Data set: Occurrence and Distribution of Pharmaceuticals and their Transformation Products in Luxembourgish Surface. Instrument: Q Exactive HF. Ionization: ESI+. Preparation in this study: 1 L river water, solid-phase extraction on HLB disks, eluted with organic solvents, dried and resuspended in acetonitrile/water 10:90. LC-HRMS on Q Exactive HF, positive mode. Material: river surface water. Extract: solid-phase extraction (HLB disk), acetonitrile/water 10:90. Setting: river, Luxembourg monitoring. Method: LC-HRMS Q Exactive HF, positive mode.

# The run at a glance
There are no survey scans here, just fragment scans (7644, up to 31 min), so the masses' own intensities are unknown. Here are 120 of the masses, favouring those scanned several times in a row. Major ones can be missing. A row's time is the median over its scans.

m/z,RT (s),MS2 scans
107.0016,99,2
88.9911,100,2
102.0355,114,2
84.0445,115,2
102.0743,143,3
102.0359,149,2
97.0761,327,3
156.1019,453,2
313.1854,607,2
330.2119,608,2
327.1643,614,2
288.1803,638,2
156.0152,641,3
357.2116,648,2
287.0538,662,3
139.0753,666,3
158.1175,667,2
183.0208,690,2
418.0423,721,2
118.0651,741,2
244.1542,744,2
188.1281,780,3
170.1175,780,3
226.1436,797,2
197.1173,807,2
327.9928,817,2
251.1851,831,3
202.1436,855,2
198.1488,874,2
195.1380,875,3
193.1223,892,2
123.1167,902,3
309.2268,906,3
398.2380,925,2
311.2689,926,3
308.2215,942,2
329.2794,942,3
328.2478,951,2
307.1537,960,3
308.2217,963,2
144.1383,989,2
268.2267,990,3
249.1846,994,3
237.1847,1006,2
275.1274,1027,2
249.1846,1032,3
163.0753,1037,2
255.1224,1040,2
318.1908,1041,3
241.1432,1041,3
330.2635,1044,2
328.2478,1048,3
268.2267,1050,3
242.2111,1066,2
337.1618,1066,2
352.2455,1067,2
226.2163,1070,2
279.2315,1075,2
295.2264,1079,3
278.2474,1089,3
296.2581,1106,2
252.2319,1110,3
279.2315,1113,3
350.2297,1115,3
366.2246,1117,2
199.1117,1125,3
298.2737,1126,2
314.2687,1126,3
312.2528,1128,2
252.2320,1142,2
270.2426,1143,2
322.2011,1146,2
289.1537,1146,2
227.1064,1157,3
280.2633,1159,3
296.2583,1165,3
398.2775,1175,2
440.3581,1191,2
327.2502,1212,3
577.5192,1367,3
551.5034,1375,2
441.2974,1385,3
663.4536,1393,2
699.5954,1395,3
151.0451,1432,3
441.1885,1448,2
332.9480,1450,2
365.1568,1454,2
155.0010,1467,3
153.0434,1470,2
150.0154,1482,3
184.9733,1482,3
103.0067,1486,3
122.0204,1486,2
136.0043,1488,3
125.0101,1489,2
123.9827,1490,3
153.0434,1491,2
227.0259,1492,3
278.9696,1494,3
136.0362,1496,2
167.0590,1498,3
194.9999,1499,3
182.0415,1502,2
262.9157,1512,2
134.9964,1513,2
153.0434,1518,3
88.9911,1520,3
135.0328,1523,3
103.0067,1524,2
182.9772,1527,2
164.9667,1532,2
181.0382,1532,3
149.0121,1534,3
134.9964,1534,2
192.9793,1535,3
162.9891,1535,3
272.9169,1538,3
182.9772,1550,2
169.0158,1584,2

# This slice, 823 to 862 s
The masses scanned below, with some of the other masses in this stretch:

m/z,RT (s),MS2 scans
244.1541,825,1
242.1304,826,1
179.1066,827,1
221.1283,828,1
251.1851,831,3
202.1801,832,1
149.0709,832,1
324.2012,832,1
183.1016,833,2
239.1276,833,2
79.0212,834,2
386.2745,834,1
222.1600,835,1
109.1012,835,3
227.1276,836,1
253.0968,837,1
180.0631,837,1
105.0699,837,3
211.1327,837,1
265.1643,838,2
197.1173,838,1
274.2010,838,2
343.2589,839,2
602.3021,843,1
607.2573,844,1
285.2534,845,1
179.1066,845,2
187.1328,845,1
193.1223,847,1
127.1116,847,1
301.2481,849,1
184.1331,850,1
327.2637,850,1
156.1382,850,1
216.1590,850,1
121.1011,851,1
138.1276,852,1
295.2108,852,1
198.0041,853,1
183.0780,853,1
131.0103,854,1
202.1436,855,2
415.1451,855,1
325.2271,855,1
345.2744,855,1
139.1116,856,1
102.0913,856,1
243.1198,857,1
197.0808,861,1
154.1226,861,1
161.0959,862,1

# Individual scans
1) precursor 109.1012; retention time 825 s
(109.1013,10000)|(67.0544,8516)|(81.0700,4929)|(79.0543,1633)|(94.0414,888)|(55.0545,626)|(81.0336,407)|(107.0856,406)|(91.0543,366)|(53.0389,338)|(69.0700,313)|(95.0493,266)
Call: Composition C8H13+; not identified further. Estimated probability 1.00.

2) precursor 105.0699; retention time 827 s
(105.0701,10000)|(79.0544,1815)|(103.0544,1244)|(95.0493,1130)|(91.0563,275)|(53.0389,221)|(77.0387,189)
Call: Mass differences fit C2H4 to 77.0387. Composition C8H9+; not identified further.

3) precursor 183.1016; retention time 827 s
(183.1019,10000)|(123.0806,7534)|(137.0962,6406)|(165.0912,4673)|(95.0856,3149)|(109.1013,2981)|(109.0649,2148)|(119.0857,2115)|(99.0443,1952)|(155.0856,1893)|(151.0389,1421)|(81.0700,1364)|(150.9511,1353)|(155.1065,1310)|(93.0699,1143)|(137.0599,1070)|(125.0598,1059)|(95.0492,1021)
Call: Composition C10H15O3+; not identified further. Estimated probability 1.00.

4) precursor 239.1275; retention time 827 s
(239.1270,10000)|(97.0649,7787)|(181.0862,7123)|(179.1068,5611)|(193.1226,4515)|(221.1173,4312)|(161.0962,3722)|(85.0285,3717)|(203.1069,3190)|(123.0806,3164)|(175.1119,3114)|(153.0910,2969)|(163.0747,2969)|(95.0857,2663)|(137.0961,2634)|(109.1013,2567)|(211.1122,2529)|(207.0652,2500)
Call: Composition C13H19O4+; not identified further. Estimated probability 0.99.

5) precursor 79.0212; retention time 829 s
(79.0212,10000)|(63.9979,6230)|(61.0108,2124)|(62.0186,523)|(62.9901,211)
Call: Mass differences fit H2O to 61.0108. [M+H]+ of C2H6OS: Dimethyl sulfoxide, C[S+](C)[O-]. Estimated probability 0.90.
Possible structures for C2H6OS [M+H]+ (probability): 90% Dimethyl sulfoxide, C[S+](C)[O-]; 10% something else

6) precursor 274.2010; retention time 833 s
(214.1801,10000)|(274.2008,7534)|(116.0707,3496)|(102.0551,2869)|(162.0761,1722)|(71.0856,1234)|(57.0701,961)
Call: Composition C14H28NO4+; not identified further. Estimated probability 1.00.

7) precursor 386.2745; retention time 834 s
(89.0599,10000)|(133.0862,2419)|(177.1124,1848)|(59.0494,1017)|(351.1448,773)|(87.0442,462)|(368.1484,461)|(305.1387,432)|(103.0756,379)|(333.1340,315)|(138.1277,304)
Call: C17H40NO8+; most likely C17H36O8 as [M+NH4]+. No structure assigned. Estimated probability 0.94. Class: Organooxygen compounds.
Possible structures for C17H36O8 [M+NH4]+ (probability): 7% CC(O)COC(C)COC(C)COCCOCCOCCOCCO (in silico); 6% CC(CO)OCC(C)OCC(C)OCCOCCOCCOCCO (in silico); 87% something else

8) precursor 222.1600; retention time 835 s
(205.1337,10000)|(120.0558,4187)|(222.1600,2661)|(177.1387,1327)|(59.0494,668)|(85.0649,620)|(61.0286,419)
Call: C12H20N3O+; most likely C12H19N3O as [M+H]+. No structure assigned. Estimated probability 0.79.

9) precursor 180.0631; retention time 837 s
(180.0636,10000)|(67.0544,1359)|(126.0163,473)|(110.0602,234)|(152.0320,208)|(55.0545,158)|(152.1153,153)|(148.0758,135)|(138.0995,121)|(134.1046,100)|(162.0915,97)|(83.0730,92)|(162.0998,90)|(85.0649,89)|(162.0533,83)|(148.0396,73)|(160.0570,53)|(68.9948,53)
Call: Mass differences fit C2H4 to 152.0320. Best ion formula, uncertain: C7H9F3NO+. Estimated probability 0.54.
Possible structures for C7H8F3NO [M+H]+ (probability): 13% O=C(N1C=CCCC1)C(F)(F)F (in silico); 87% something else

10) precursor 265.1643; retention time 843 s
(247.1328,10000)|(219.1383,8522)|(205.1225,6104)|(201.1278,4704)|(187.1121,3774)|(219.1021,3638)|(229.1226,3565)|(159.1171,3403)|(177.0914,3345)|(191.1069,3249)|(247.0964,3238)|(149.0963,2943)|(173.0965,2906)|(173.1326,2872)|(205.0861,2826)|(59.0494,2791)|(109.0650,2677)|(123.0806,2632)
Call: Fragments with one fitting formula: 159.1171 C12H15+, 149.0963 C10H13O+, 59.0494 C3H7O+.

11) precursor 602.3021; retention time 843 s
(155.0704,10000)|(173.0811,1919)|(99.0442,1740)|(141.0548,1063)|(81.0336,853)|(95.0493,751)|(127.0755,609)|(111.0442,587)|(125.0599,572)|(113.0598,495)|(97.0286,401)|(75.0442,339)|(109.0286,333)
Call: C25H48NO15+; most likely C25H44O15 as [M+NH4]+. No structure assigned. Estimated probability 0.89.

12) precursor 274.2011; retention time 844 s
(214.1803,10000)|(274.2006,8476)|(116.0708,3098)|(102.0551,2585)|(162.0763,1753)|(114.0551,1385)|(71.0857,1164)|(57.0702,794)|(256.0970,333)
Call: C14H28NO4+; most likely C14H27NO4 as [M+H]+. No structure assigned. Estimated probability 0.96. Class: Carboxylic acids and derivatives.
Possible structures for C14H27NO4 [M+H]+ (probability): 36% 3-[2-carboxyethyl(octyl)amino]propanoic acid, CCCCCCCCN(CCC(=O)O)CCC(=O)O; 18% 3-[2-carboxyethyl(2-ethylhexyl)amino]propanoic acid, CCCCC(CC)CN(CCC(=O)O)CCC(=O)O; 46% something else

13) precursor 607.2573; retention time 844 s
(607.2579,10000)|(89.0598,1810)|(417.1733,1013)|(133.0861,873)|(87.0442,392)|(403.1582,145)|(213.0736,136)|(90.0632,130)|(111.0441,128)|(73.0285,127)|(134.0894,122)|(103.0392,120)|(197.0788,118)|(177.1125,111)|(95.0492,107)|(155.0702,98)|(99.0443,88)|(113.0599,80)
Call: Comes out with scan 11, and together they fit one molecule, C25H44O15, as [M+NH4]+ there and [M+Na]+ here. So this ion is probably C25H44NaO15+.

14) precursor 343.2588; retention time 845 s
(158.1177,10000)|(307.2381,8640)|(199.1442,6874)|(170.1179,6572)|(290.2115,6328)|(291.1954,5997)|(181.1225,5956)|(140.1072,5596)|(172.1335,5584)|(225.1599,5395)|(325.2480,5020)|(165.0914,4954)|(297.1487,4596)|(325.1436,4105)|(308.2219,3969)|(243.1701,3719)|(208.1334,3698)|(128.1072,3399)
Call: Best ion formula, uncertain: C18H35N2O4+. Estimated probability 0.81.

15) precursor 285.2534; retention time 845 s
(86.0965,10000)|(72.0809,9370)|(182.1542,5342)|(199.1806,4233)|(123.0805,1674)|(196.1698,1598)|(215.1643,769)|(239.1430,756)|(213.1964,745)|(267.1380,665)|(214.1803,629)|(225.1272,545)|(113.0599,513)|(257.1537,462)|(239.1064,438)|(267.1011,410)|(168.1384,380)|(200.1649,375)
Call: Best ion formula, uncertain: C16H33N2O2+. Estimated probability 0.58.

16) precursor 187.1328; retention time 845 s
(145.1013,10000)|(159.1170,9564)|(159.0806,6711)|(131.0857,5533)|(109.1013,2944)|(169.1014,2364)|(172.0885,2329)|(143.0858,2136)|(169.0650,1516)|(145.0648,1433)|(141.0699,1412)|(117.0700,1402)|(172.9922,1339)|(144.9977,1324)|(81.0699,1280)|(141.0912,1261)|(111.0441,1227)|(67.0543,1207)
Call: Mass differences fit C2H6O to 141.0912. Best ion formula, uncertain: C10H19O3+. This ion alone may not settle the call.

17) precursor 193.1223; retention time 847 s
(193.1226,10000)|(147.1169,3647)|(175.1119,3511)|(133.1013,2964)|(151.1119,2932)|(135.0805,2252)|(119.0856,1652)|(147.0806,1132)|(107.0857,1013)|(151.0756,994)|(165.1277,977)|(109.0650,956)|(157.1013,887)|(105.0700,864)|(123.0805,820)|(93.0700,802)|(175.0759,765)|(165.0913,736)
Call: Composition C12H17O2+; not identified further. Estimated probability 1.00.

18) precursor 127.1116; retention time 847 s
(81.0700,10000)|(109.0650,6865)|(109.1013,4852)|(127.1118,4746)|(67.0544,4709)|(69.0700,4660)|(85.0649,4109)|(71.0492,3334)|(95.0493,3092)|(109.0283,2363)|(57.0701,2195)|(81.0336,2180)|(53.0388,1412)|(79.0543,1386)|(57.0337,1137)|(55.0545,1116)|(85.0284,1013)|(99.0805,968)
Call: C8H15O+; most likely C8H14O as [M+H]+. No structure assigned. Estimated probability 0.95.

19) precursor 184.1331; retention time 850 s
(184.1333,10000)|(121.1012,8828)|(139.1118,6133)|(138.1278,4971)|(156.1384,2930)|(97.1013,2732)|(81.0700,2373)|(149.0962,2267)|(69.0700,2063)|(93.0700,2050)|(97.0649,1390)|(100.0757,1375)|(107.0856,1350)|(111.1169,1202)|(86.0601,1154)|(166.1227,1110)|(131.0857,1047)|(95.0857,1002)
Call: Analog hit: Sebacic acid | O=C(O)CCCCCCCCC(=O)O | [M+H-H2O]+ | delta -0.9840 | +HN -O. Ion formula C10H18NO2+. The formula is firmer than the structure.

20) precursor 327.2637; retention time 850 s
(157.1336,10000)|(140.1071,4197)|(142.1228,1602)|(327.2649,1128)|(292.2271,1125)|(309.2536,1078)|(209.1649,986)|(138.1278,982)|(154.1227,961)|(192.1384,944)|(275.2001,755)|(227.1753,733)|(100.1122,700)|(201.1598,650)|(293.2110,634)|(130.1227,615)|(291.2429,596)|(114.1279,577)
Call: Mass differences fit H2O to 309.2536, H2O + NH3 to 292.2271. C18H35N2O3+; most likely C18H34N2O3 as [M+H]+. No structure assigned. Estimated probability 0.82.

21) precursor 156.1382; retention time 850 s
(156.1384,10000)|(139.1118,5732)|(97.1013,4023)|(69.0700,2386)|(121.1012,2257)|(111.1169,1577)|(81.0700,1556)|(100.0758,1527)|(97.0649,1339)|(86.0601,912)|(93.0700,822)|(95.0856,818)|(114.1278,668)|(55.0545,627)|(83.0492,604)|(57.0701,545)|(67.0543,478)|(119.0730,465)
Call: Composition C9H18NO+; not identified further. Estimated probability 0.99.

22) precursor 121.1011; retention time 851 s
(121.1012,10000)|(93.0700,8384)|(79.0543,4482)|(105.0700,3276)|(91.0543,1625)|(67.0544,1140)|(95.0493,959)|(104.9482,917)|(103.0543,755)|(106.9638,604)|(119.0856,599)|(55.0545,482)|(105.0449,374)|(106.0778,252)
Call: Composition C9H13+; not identified further. Estimated probability 1.00.

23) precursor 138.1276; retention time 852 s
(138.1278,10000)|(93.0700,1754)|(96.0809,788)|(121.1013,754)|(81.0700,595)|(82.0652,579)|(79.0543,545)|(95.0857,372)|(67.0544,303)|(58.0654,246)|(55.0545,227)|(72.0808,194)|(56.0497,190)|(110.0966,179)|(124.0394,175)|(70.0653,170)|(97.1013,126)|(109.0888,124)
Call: Composition C9H16N+; not identified further. Estimated probability 0.98.

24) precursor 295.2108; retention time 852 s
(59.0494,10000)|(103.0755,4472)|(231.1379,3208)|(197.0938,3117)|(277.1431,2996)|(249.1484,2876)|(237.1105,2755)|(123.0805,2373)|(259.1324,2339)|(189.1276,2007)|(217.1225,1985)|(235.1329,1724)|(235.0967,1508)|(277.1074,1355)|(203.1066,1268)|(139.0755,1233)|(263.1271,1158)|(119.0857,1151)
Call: Best ion formula, uncertain: C14H31O6+. A better scan would help confirm this.

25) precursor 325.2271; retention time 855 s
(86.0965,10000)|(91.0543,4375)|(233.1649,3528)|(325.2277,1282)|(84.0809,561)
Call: Composition C21H29N2O+; not identified further. Estimated probability 1.00.

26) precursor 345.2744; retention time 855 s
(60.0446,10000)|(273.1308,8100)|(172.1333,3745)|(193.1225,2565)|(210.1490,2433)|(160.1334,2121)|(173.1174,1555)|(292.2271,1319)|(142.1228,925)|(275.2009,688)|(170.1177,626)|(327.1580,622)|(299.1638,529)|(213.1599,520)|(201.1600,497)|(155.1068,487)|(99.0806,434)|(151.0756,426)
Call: Fragments with one fitting formula: 160.1334 C8H18NO2+, 142.1228 C8H16NO+, 60.0446 C2H6NO+.

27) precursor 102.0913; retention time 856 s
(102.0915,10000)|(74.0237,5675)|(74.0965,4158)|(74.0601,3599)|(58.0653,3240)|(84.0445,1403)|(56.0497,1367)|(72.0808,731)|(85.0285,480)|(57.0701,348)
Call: Mass differences fit CO to 74.0965, C2H4 to 74.0601, CH2O to 72.0808, C2H6O to 56.0497. Composition C5H12NO+; not identified further. Estimated probability 1.00.

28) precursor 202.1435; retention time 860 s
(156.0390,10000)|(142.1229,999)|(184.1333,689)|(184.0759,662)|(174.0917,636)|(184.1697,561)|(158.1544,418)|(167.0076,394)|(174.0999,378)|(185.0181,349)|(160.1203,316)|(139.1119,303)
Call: Best ion formula, uncertain: C10H20NO3+. Much of the strong signal is not assigned to this ion.

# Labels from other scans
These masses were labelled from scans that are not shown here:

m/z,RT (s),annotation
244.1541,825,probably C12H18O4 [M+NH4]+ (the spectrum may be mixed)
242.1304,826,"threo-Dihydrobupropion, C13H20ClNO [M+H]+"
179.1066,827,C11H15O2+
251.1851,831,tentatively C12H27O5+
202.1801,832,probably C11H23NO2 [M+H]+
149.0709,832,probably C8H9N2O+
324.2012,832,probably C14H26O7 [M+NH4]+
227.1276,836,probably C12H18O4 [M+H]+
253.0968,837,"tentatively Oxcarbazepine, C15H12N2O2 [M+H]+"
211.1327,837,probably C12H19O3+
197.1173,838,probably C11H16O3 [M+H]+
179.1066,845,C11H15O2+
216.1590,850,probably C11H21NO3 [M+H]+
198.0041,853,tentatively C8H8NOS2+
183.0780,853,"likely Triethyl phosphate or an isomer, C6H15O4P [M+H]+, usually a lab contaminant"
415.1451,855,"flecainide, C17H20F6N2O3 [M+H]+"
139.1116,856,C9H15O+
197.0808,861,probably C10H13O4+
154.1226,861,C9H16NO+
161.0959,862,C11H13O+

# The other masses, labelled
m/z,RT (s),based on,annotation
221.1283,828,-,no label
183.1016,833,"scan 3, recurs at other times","C10H15O3+ (perhaps background, or a peak's tail)"
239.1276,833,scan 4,C13H19O4+
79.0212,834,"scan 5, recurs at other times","Dimethyl sulfoxide, C2H6OS [M+H]+, usually a lab contaminant (perhaps background, or a peak's tail)"
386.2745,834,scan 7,probably C17H36O8 [M+NH4]+
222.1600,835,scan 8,probably C12H19N3O [M+H]+
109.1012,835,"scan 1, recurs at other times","C8H13+ (perhaps background, or a peak's tail)"
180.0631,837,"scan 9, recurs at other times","tentatively C7H9F3NO+ (perhaps background, or a peak's tail)"
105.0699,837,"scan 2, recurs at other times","probably C8H9+ (perhaps background, or a peak's tail)"
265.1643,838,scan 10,no label
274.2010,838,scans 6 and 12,probably C14H27NO4 [M+H]+
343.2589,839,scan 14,tentatively C18H35N2O4+
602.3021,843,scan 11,probably C25H44O15 [M+NH4]+
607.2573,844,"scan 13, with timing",probably [M+Na]+ of the molecule that gives 602.3021 (C25H44O15)
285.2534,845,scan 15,tentatively C16H33N2O2+
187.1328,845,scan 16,tentatively C10H19O3+
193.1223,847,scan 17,C12H17O2+
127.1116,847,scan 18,probably C8H14O [M+H]+
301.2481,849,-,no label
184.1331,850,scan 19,C10H18NO2+
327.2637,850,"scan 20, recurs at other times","probably C18H34N2O3 [M+H]+ (perhaps background, or a peak's tail)"
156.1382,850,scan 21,C9H18NO+
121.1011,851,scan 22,C9H13+
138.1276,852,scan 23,C9H16N+
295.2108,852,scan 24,tentatively C14H31O6+
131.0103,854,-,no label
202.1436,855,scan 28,tentatively C10H20NO3+ (the spectrum may be mixed)
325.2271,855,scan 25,C21H29N2O+
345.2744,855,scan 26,no label
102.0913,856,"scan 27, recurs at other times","C5H12NO+ (perhaps background, or a peak's tail)"
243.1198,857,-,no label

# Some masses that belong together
- At 843 s, 2 masses probably come from one molecule, C25H44O15: 602.3021 [M+NH4]+ and 607.2573 [M+Na]+.